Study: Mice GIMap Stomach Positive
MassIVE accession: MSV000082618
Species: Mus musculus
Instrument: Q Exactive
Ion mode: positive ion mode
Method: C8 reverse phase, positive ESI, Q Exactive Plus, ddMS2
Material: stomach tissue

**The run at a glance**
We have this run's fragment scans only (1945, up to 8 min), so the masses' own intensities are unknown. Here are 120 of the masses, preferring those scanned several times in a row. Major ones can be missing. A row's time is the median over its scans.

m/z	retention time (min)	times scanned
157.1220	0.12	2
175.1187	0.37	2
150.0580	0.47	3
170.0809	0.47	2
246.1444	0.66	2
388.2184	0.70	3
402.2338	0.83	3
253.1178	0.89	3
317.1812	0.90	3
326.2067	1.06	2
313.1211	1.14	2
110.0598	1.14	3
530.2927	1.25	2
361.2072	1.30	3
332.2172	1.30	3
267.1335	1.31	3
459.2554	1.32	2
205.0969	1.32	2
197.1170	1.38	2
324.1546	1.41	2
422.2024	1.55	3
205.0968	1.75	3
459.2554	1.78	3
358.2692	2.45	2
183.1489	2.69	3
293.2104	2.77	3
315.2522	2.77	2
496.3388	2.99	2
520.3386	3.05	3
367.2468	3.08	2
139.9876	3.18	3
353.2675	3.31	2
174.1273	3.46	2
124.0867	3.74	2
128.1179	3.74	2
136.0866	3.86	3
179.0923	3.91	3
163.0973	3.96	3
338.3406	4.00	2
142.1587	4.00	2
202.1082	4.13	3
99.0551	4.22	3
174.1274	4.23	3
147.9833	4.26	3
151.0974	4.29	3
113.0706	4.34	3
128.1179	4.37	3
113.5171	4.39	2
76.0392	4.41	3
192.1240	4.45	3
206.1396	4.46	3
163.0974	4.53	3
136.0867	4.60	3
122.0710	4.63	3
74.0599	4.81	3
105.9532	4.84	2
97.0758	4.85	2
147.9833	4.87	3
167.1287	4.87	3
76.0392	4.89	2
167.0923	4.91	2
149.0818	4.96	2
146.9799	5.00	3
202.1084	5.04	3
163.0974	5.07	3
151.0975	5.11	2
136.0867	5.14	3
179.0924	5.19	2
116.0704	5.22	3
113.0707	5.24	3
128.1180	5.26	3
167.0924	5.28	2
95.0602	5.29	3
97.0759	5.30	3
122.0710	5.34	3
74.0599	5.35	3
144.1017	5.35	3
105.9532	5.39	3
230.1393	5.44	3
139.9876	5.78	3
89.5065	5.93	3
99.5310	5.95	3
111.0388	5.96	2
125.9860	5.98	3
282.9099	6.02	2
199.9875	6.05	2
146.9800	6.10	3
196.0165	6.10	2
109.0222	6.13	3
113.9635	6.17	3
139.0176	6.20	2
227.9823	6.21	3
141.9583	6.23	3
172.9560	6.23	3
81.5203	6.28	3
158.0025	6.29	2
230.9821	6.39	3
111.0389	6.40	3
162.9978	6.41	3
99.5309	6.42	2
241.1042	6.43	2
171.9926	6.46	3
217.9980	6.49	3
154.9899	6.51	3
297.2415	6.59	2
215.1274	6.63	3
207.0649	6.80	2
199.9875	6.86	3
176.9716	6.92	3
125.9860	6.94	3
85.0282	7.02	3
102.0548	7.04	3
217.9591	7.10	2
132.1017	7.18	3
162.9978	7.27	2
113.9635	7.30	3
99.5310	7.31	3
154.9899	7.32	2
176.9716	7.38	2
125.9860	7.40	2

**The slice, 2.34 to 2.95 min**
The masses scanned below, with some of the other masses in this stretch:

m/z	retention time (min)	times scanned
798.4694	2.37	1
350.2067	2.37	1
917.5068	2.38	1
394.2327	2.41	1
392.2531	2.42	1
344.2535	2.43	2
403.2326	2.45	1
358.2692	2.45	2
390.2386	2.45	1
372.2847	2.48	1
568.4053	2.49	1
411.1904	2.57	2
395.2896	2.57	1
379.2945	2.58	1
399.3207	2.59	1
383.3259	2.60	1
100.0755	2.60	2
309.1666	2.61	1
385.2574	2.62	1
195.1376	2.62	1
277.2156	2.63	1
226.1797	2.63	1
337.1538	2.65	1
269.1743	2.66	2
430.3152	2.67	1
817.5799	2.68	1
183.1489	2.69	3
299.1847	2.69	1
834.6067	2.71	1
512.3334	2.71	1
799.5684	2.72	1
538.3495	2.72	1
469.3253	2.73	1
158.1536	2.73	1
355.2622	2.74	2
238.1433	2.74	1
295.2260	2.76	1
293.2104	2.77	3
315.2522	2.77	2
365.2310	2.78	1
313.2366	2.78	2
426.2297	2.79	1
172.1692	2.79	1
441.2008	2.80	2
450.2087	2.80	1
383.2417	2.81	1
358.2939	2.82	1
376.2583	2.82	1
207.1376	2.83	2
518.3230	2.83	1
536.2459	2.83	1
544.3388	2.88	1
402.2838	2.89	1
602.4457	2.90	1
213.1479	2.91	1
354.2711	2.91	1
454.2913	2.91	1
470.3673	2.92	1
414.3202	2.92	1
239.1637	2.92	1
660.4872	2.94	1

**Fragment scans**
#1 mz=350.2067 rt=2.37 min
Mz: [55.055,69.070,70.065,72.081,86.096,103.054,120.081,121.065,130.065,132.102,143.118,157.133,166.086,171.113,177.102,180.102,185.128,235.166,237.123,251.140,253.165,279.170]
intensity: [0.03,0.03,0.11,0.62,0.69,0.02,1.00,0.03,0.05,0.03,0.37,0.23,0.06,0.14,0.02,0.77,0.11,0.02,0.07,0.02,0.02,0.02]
C18H28N3O4+; most likely C18H27N3O4 as [M+H]+. No structure assigned. Confidence 0.97.
Assigned peaks:
  70.065: C4H8N+
  72.081: C4H10N+
  86.096: C5H12N+
  120.081: C8H10N+
  130.065: C9H8N+
  143.118: C7H15N2O+
  157.133: C8H17N2O+
  166.086: C9H12NO2+
  171.113: C8H15N2O2+
  180.102: C10H14NO2+
  185.128: C9H17N2O2+
  237.123: C12H17N2O3+

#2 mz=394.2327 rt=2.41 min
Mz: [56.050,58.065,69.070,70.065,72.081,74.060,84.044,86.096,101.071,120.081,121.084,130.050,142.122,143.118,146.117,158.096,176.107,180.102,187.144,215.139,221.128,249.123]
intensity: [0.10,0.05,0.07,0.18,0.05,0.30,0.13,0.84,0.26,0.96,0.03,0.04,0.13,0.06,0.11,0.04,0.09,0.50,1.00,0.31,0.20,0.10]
C20H32N3O5+; most likely C20H31N3O5 as [M+H]+. No structure assigned. Confidence 0.96. Class: Polypeptides.
Assigned peaks:
  56.050: C3H6N+
  58.065: C3H8N+
  69.070: C5H9+
  70.065: C4H8N+
  72.081: C4H10N+
  74.060: C3H8NO+
  84.044: C4H6NO+
  86.096: C5H12N+
  101.071: C4H9N2O+
  120.081: C8H10N+
  142.122: C8H16NO+
  143.118: C7H15N2O+
  146.117: C7H16NO2+
  176.107: C11H14NO+
  180.102: C10H14NO2+
  187.144: C9H19N2O2+
  215.139: C10H19N2O3+
  221.128: C12H17N2O2+
  249.123: C13H17N2O3+
Ranked candidates for C20H31N3O5 [M+H]+:
  COC(=O)C(Cc1ccccc1)NC(=O)C(CC(C)C)NC(=O)C(N)C(C)O (in silico): 0.12
  CCC(C)C(NC(=O)C(N)C(C)O)C(=O)NC(Cc1ccccc1)C(=O)OC (in silico): 0.05
  not listed: 0.83

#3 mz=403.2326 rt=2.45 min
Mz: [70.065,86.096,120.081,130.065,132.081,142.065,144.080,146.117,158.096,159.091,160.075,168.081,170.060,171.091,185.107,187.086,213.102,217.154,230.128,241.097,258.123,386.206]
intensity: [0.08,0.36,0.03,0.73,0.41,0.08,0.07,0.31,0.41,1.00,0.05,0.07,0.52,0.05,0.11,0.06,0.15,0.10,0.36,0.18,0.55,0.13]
C21H31N4O4+; most likely C21H30N4O4 as [M+H]+. No structure assigned. Confidence 1.00. Class: Polypeptides.
Assigned peaks:
  70.065: C4H8N+
  86.096: C5H12N+
  130.065: C9H8N+
  132.081: C9H10N+
  142.065: C10H8N+
  144.080: C10H10N+
  146.117: C7H16NO2+
  158.096: C11H12N+
  159.091: C10H11N2+
  160.075: C10H10NO+
  168.081: C12H10N+
  170.060: C11H8NO+
  171.091: C11H11N2+
  185.107: C12H13N2+
  187.086: C11H11N2O+
  213.102: C13H13N2O+
  217.154: C10H21N2O3+
  230.128: C13H16N3O+
  241.097: C14H13N2O2+
  258.123: C14H16N3O2+
  386.206: C21H28N3O4+
Ranked candidates for C21H30N4O4 [M+H]+:
  COC(=O)C(CC(C)C)NC(=O)C(C)NC(=O)C(N)Cc1c[nH]c2ccccc12: 0.43
  not listed: 0.57

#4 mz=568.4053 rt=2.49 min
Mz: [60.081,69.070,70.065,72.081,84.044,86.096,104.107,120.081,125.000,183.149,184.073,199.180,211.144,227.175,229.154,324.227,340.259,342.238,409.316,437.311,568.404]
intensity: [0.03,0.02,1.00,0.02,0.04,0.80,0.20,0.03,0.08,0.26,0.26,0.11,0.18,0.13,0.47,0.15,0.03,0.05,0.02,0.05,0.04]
C29H54N5O6+; most likely C29H53N5O6 as [M+H]+. No structure assigned. Confidence 0.93.
Assigned peaks:
  70.065: C4H8N+
  84.044: C4H6NO+
  86.096: C5H12N+
  104.107: C5H14NO+
  183.149: C10H19N2O+
  199.180: C11H23N2O+
  211.144: C11H19N2O2+
  227.175: C12H23N2O2+
  229.154: C11H21N2O3+
  324.227: C17H30N3O3+
  342.238: C17H32N3O4+
  437.311: C23H41N4O4+
  568.404: C29H54N5O6+ precursor

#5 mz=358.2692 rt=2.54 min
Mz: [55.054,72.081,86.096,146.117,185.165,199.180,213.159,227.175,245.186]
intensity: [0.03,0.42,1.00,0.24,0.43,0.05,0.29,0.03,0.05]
C18H36N3O4+; most likely C18H35N3O4 as [M+H]+. No structure assigned. Confidence 0.99. Class: Polypeptides.
Assigned peaks:
  72.081: C4H10N+
  86.096: C5H12N+
  146.117: C7H16NO2+
  185.165: C10H21N2O+
  199.180: C11H23N2O+
  213.159: C11H21N2O2+
  245.186: C12H25N2O3+

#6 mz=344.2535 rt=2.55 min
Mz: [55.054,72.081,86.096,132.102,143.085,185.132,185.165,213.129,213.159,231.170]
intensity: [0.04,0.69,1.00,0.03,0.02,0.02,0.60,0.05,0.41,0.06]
Ion formula C17H34N3O4+; adduct and structure open. Confidence 1.00. Class: Polypeptides.
Assigned peaks:
  55.054: C4H7+
  72.081: C4H10N+
  86.096: C5H12N+
  185.165: C10H21N2O+
  213.159: C11H21N2O2+
  231.170: C11H23N2O3+

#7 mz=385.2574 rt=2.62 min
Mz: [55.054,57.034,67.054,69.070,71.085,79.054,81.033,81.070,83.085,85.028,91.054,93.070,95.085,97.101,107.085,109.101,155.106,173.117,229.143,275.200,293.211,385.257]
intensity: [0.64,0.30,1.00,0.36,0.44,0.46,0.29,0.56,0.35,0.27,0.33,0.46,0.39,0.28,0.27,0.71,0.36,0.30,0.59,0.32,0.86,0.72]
Best formula C21H36O6 as [M+H]+; not identified further.
Assigned peaks:
  55.054: C4H7+
  57.034: C3H5O+
  67.054: C5H7+
  69.070: C5H9+
  71.085: C5H11+
  79.054: C6H7+
  81.033: C5H5O+
  81.070: C6H9+
  83.085: C6H11+
  85.028: C4H5O2+
  91.054: C7H7+
  93.070: C7H9+
  95.085: C7H11+
  97.101: C7H13+
  107.085: C8H11+
  109.101: C8H13+
  155.106: C9H15O2+
  173.117: C9H17O3+
  229.143: C12H21O4+
  275.200: C18H27O2+
  293.211: C18H29O3+
  385.257: C21H37O6+ precursor

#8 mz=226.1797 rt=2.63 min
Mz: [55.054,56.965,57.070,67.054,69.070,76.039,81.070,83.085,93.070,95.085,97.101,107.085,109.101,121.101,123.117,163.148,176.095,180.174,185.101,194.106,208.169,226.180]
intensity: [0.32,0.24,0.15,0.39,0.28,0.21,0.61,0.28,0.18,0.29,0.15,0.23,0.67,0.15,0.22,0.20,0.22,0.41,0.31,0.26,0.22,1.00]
Ion formula C13H24NO2+; adduct and structure open. Confidence 0.99.
Assigned peaks:
  55.054: C4H7+
  57.070: C4H9+
  67.054: C5H7+
  69.070: C5H9+
  76.039: C2H6NO2+
  81.070: C6H9+
  83.085: C6H11+
  93.070: C7H9+
  95.085: C7H11+
  97.101: C7H13+
  107.085: C8H11+
  109.101: C8H13+
  121.101: C9H13+
  123.117: C9H15+
  163.148: C12H19+
  180.174: C12H22N+
  208.169: C13H22NO+
  226.180: C13H24NO2+ precursor

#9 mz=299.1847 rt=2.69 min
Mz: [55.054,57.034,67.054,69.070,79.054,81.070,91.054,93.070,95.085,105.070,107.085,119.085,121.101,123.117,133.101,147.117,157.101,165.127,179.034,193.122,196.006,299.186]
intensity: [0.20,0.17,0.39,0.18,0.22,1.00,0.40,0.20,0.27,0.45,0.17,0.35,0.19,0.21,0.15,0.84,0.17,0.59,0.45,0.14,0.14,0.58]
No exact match. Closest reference: FA 12:2;O2 ([M+H]+ 229.1434), shifted by +70.0419 (+C4H6O). Ion C16H27O5+, neutral C16H26O5. The formula is firmer than the structure.
Assigned peaks:
  55.054: C4H7+
  57.034: C3H5O+
  67.054: C5H7+
  69.070: C5H9+
  79.054: C6H7+
  81.070: C6H9+
  91.054: C7H7+
  93.070: C7H9+
  95.085: C7H11+
  105.070: C8H9+
  107.085: C8H11+
  119.085: C9H11+
  121.101: C9H13+
  123.117: C9H15+
  133.101: C10H13+
  147.117: C11H15+
  157.101: C12H13+
  165.127: C11H17O+
  193.122: C12H17O2+
  299.186: C16H27O5+ precursor

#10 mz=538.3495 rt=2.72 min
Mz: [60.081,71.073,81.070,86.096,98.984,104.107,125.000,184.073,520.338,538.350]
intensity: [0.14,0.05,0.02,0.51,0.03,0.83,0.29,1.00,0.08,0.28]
Lipid LPC 18:1;O (C26H52NO8P, [M+H]+); chains and positions are not fixed. Confidence 0.91.
Assigned peaks:
  60.081: C3H10N+
  86.096: C5H12N+
  104.107: C5H14NO+
  125.000: C2H6O4P+
  184.073: C5H15NO4P+
  520.338: C26H51NO7P+
  538.350: C26H53NO8P+ precursor

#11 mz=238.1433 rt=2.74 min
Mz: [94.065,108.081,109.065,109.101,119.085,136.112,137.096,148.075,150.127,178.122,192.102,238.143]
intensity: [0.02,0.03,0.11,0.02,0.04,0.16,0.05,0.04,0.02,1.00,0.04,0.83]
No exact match. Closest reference: a known compound, CC(=O)N1CCc2ccccc2C1CC(=O)O ([M+H]+ 234.1125), shifted by +4.0313 (+H4). Formula C13H19NO3, [M+H]+. The scaffold is a hypothesis.
Assigned peaks:
  109.101: C8H13+
  119.085: C9H11+
  136.112: C9H14N+
  178.122: C11H16NO+
  192.102: C11H14NO2+
  238.143: C13H20NO3+ precursor

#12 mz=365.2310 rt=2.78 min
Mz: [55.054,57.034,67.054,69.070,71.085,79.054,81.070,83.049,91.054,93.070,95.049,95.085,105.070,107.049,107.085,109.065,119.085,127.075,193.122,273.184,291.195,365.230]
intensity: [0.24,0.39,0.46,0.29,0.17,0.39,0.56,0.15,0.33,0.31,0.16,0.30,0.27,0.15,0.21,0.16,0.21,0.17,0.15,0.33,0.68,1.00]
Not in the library, but it fragments like 5-(1,2,4a,5-tetramethyl-7-oxo-3,4,8,8a-tetrahydro-2H-naphthalen-1-yl)-3-methylpentanoic acid (CC1=CC(=O)CC2C1(C)CCC(C)C2(C)CCC(C)CC(=O)O) offset by +43.9898 = +CO2. That gives C21H32O5 ([M+H]+). The formula is firmer than the structure.
Assigned peaks:
  55.054: C4H7+
  67.054: C5H7+
  69.070: C5H9+
  79.054: C6H7+
  81.070: C6H9+
  83.049: C5H7O+
  91.054: C7H7+
  93.070: C7H9+
  95.049: C6H7O+
  95.085: C7H11+
  105.070: C8H9+
  107.085: C8H11+
  109.065: C7H9O+
  119.085: C9H11+
  127.075: C7H11O2+
  193.122: C12H17O2+
  365.230: C21H33O5+ precursor

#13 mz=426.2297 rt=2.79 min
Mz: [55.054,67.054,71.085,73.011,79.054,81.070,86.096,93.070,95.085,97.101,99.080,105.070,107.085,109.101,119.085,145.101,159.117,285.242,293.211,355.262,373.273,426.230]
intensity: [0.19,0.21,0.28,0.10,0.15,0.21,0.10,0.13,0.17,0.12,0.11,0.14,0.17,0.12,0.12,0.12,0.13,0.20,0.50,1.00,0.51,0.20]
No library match. No confident formula. Fragments with one fitting formula: 159.117 C12H15+, 145.101 C11H13+, 119.085 C9H11+, 109.101 C8H13+, 107.085 C8H11+, 105.070 C8H9+, 99.080 C6H11O+, 97.101 C7H13+, 95.085 C7H11+, 93.070 C7H9+, 86.096 C5H12N+, 81.070 C6H9+, 79.054 C6H7+, 71.085 C5H11+, 67.054 C5H7+, 55.054 C4H7+.

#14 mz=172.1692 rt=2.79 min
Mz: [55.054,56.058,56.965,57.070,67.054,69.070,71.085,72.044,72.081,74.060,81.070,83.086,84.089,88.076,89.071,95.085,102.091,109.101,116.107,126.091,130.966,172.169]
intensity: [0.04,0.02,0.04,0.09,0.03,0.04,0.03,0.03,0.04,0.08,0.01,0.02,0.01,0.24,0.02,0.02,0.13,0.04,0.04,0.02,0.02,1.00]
[M+H]+ of C10H21NO, probably Decanamide, CCCCCCCCCC(N)=O. Confidence 0.70. Class: Fatty Acyls.
Assigned peaks:
  55.054: C4H7+
  57.070: C4H9+ from *CCCC
  67.054: C5H7+
  69.070: C5H9+
  71.085: C5H11+ from *CCCCC
  72.044: C3H6NO+
  72.081: C4H10N+
  74.060: C3H8NO+
  81.070: C6H9+
  83.086: C6H11+
  88.076: C4H10NO+ from *CCCC(N)=O
  95.085: C7H11+
  102.091: C5H12NO+ from *CCCCC(N)=O
  109.101: C8H13+
  116.107: C6H14NO+ from *CCCCCC(N)=O
  172.169: C10H22NO+ precursor
Ranked candidates for C10H21NO [M+H]+:
  Decanamide, CCCCCCCCCC(N)=O: 0.70
  not listed: 0.30

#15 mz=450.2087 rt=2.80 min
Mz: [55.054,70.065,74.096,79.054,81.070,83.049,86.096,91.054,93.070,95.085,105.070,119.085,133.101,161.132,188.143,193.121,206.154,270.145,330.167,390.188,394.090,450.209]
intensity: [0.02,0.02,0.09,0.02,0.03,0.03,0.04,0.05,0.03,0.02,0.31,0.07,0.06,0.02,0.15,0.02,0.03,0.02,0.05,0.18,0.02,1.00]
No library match. No confident formula. Mass differences fit C2H4O2 to 390.188. Fragments with one fitting formula: 161.132 C12H17+, 133.101 C10H13+, 119.085 C9H11+, 105.070 C8H9+, 95.085 C7H11+, 93.070 C7H9+, 91.054 C7H7+, 86.096 C5H12N+, 83.049 C5H7O+, 81.070 C6H9+, 79.054 C6H7+, 74.096 C4H12N+, 70.065 C4H8N+, 55.054 C4H7+. Possible markers: 91.054 (benzyl or tropylium).

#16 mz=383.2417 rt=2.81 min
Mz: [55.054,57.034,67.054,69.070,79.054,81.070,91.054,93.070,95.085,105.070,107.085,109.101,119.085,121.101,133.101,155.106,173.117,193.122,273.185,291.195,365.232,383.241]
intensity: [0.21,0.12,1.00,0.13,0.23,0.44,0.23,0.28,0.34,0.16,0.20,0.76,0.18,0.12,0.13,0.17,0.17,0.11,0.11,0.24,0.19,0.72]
Best ion formula, uncertain: C21H35O6+. Confidence 0.63.
Assigned peaks:
  55.054: C4H7+
  57.034: C3H5O+
  67.054: C5H7+
  69.070: C5H9+
  79.054: C6H7+
  81.070: C6H9+
  91.054: C7H7+
  93.070: C7H9+
  95.085: C7H11+
  105.070: C8H9+
  107.085: C8H11+
  109.101: C8H13+
  119.085: C9H11+
  121.101: C9H13+
  133.101: C10H13+
  155.106: C9H15O2+
  173.117: C9H17O3+
  193.122: C12H17O2+
  273.185: C18H25O2+
  291.195: C18H27O3+
  365.232: C21H33O5+
  383.241: C21H35O6+ precursor

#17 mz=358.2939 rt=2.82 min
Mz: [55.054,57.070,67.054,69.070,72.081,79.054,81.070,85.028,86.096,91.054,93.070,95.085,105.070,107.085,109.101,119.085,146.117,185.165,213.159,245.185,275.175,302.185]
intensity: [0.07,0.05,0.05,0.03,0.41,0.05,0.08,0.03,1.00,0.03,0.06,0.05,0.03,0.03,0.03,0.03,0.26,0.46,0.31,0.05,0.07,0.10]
Best ion formula, uncertain: C20H40NO4+. This scan alone may not settle the call. Confidence 0.80.
Assigned peaks:
  55.054: C4H7+
  57.070: C4H9+
  67.054: C5H7+
  72.081: C4H10N+
  79.054: C6H7+
  81.070: C6H9+
  86.096: C5H12N+
  93.070: C7H9+
  95.085: C7H11+
  146.117: C7H16NO2+

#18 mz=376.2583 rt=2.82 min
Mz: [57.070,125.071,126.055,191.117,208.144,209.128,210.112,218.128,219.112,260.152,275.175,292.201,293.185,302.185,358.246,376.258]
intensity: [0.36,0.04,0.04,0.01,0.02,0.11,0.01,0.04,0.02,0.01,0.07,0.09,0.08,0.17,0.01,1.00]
[M+H]+ of C21H33N3O3, probably CC(C)(C)C(=O)Nc1cc(NC(=O)C(C)(C)C)cc(NC(=O)C(C)(C)C)c1. Confidence 0.75. Class: Benzene and substituted derivatives.
Assigned peaks:
  57.070: C4H9+ from *C(C)(C)C
  125.071: C6H9N2O+
  126.055: C6H8NO2+
  208.144: C11H18N3O+
  209.128: C11H17N2O2+
  218.128: C12H16N3O+
  219.112: C12H15N2O2+
  275.175: C16H23N2O2+ from *c1cc(NC(=O)C(C)(C)C)cc(NC(=O)C(C)(C)C)c1
  292.201: C16H26N3O2+ from *Nc1cc(NC(=O)C(C)(C)C)cc(NC(=O)C(C)(C)C)c1
  293.185: C16H25N2O3+
  302.185: C17H24N3O2+
  376.258: C21H34N3O3+ precursor
Ranked candidates for C21H33N3O3 [M+H]+:
  CC(C)(C)C(=O)Nc1cc(NC(=O)C(C)(C)C)cc(NC(=O)C(C)(C)C)c1: 0.75
  not listed: 0.25

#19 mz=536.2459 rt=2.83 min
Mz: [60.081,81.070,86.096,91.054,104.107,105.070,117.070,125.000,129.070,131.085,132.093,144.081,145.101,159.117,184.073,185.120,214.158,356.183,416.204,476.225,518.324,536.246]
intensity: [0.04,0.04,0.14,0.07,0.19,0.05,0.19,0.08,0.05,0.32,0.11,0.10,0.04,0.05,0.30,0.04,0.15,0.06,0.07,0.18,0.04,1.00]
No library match. Formula candidates: C25H39NNaO10+, score 0.28. Mass differences fit C2H4O2 to 476.225, C6H12O6 to 356.183. Fragments with one fitting formula: 159.117 C12H15+, 145.101 C11H13+, 144.081 C10H10N+, 131.085 C10H11+, 129.070 C10H9+, 117.070 C9H9+, 105.070 C8H9+, 104.107 C5H14NO+, 91.054 C7H7+, 86.096 C5H12N+, 81.070 C6H9+, 60.081 C3H10N+. Possible markers: 104.107 (choline), 91.054 (benzyl or tropylium).

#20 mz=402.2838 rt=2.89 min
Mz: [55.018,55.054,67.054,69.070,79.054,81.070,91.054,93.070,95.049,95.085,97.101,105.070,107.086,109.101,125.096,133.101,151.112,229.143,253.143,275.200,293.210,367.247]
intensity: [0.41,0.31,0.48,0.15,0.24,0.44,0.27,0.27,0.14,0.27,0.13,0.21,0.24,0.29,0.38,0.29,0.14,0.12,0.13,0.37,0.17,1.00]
C21H40NO6+; most likely C21H36O6 as [M+NH4]+. No structure assigned. Confidence 0.98.
Assigned peaks:
  55.018: C3H3O+
  55.054: C4H7+
  67.054: C5H7+
  69.070: C5H9+
  79.054: C6H7+
  81.070: C6H9+
  91.054: C7H7+
  93.070: C7H9+
  95.049: C6H7O+
  95.085: C7H11+
  97.101: C7H13+
  105.070: C8H9+
  107.086: C8H11+
  109.101: C8H13+
  125.096: C8H13O+
  133.101: C10H13+
  151.112: C10H15O+
  229.143: C12H21O4+
  275.200: C18H27O2+
  293.210: C18H29O3+
  367.247: C21H35O5+

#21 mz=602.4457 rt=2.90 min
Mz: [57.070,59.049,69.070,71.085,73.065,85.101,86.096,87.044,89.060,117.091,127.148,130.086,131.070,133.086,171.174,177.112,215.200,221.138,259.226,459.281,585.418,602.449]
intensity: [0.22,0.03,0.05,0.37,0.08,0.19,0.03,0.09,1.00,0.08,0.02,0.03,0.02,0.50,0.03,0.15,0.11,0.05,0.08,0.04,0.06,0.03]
[M+NH4]+ of C29H60O11; best candidate, uncertain: CCCCCCCCCOCCOCCOCCOCCOCCOCCOCCOCCOCCOCCO. Confidence 0.60. Class: Organooxygen compounds.
Assigned peaks:
  57.070: C4H9+
  69.070: C5H9+
  71.085: C5H11+
  73.065: C4H9O+
  85.101: C6H13+
  87.044: C4H7O2+
  89.060: C4H9O2+
  117.091: C6H13O2+
  133.086: C6H13O3+
  177.112: C8H17O4+
  215.200: C13H27O2+
  221.138: C10H21O5+
  259.226: C15H31O3+
  602.449: C29H64NO11+ precursor
Ranked candidates for C29H60O11 [M+NH4]+:
  CCCCCCCCCOCCOCCOCCOCCOCCOCCOCCOCCOCCOCCO: 0.60
  not listed: 0.40

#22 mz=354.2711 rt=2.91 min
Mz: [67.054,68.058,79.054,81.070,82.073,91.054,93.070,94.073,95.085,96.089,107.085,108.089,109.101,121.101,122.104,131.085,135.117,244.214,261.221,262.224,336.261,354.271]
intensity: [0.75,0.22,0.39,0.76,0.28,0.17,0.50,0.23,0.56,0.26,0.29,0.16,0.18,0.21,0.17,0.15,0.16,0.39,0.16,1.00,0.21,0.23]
Ion formula C21H37O4+; adduct and structure open. What was isolated is the M+1 isotope of that ion. Confidence 0.98.

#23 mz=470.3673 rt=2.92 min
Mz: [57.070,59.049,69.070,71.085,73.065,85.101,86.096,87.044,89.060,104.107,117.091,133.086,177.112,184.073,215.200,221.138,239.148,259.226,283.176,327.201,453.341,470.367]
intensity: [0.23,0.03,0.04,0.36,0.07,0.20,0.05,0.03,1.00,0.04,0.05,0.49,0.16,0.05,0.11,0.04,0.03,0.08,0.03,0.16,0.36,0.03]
[M+NH4]+ of C23H48O8; best candidate, uncertain: CCCCCCCCCOCCOCCOCCOCCOCCOCCOCCO. Confidence 0.60. Class: Organooxygen compounds.
Assigned peaks:
  57.070: C4H9+
  71.085: C5H11+
  73.065: C4H9O+
  85.101: C6H13+
  89.060: C4H9O2+
  117.091: C6H13O2+
  133.086: C6H13O3+
  177.112: C8H17O4+
  215.200: C13H27O2+
  221.138: C10H21O5+
  327.201: C14H31O8+
  453.341: C23H49O8+
  470.367: C23H52NO8+ precursor
Ranked candidates for C23H48O8 [M+NH4]+:
  CCCCCCCCCOCCOCCOCCOCCOCCOCCOCCO: 0.60
  not listed: 0.40

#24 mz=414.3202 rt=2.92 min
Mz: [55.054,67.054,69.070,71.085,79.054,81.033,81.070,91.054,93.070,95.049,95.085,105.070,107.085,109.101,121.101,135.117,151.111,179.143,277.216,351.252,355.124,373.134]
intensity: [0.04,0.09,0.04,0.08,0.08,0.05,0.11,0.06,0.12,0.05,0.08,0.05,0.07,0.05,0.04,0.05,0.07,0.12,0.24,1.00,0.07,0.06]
Ion formula C23H44NO5+; adduct and structure open. Confidence 0.93. Class: Fatty Acyls. This scan alone may not settle the call.
Assigned peaks:
  55.054: C4H7+
  67.054: C5H7+
  69.070: C5H9+
  71.085: C5H11+
  79.054: C6H7+
  81.033: C5H5O+
  81.070: C6H9+
  91.054: C7H7+
  93.070: C7H9+
  95.049: C6H7O+
  95.085: C7H11+
  105.070: C8H9+
  107.085: C8H11+
  109.101: C8H13+
  121.101: C9H13+
  135.117: C10H15+
  151.111: C10H15O+
  179.143: C12H19O+
  351.252: C21H35O4+

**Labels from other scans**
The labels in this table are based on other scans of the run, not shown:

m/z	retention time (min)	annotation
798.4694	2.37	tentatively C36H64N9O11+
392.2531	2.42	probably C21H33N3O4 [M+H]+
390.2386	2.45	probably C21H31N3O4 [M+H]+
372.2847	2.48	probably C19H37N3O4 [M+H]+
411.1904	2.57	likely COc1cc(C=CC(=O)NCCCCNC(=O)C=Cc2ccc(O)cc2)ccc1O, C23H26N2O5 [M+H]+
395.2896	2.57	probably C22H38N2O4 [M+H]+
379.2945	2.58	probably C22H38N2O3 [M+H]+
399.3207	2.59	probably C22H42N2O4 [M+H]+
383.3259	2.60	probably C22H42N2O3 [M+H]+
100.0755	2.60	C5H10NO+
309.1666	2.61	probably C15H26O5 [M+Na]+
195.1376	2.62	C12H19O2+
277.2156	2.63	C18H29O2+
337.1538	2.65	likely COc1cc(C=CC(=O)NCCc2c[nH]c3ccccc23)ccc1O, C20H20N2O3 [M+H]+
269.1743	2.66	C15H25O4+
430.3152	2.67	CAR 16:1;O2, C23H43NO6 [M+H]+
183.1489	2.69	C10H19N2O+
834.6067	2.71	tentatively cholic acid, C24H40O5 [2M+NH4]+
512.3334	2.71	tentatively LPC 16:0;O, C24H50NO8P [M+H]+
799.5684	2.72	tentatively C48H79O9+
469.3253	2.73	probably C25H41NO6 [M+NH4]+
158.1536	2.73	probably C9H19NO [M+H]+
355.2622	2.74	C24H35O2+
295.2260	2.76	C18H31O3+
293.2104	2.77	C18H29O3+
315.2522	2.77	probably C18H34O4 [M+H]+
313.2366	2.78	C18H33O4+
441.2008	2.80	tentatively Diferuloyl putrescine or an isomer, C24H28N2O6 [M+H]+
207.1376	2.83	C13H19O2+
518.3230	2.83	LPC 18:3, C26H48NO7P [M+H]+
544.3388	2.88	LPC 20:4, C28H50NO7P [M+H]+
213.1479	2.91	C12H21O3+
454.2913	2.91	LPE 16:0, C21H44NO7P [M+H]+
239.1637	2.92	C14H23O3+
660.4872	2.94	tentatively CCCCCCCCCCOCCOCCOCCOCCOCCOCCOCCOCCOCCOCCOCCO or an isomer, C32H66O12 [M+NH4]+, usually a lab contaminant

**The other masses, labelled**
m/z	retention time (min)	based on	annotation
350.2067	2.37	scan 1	probably C18H27N3O4 [M+H]+
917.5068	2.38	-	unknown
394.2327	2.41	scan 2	probably C20H31N3O5 [M+H]+
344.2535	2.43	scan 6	C17H34N3O4+
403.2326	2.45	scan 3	probably C21H30N4O4 [M+H]+
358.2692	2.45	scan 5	probably C18H35N3O4 [M+H]+
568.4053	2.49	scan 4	probably C29H53N5O6 [M+H]+
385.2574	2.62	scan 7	probably C21H36O6 [M+H]+
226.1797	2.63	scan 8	C13H24NO2+
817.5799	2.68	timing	probably [2M+H]+ of the molecule that gives 834.6067 (tentatively cholic acid)
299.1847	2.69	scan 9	probably C16H26O5 [M+H]+
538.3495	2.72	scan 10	LPC 18:1;O, C26H52NO8P [M+H]+
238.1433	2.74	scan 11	probably C13H19NO3 [M+H]+
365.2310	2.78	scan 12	probably C21H32O5 [M+H]+
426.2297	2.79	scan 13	unknown
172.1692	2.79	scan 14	likely Decanamide, C10H21NO [M+H]+
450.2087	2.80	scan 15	unknown
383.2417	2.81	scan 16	tentatively C21H35O6+
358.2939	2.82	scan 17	tentatively C20H40NO4+
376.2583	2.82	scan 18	likely CC(C)(C)C(=O)Nc1cc(NC(=O)C(C)(C)C)cc(NC(=O)C(C)(C)C)c1, C21H33N3O3 [M+H]+, usually a lab contaminant
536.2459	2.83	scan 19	unknown
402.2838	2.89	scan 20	probably C21H36O6 [M+NH4]+
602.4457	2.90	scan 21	tentatively CCCCCCCCCOCCOCCOCCOCCOCCOCCOCCOCCOCCOCCO, C29H60O11 [M+NH4]+, usually a lab contaminant
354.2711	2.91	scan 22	perhaps an isotope peak of C21H37O4+
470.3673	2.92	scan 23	tentatively CCCCCCCCCOCCOCCOCCOCCOCCOCCOCCO, C23H48O8 [M+NH4]+, usually a lab contaminant
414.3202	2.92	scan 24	probably C23H44NO5+

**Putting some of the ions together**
- At 2.71 min, 2 masses probably come from one molecule, tentatively cholic acid (C24H40O5): 834.6067 [2M+NH4]+ and 817.5799 [2M+H]+.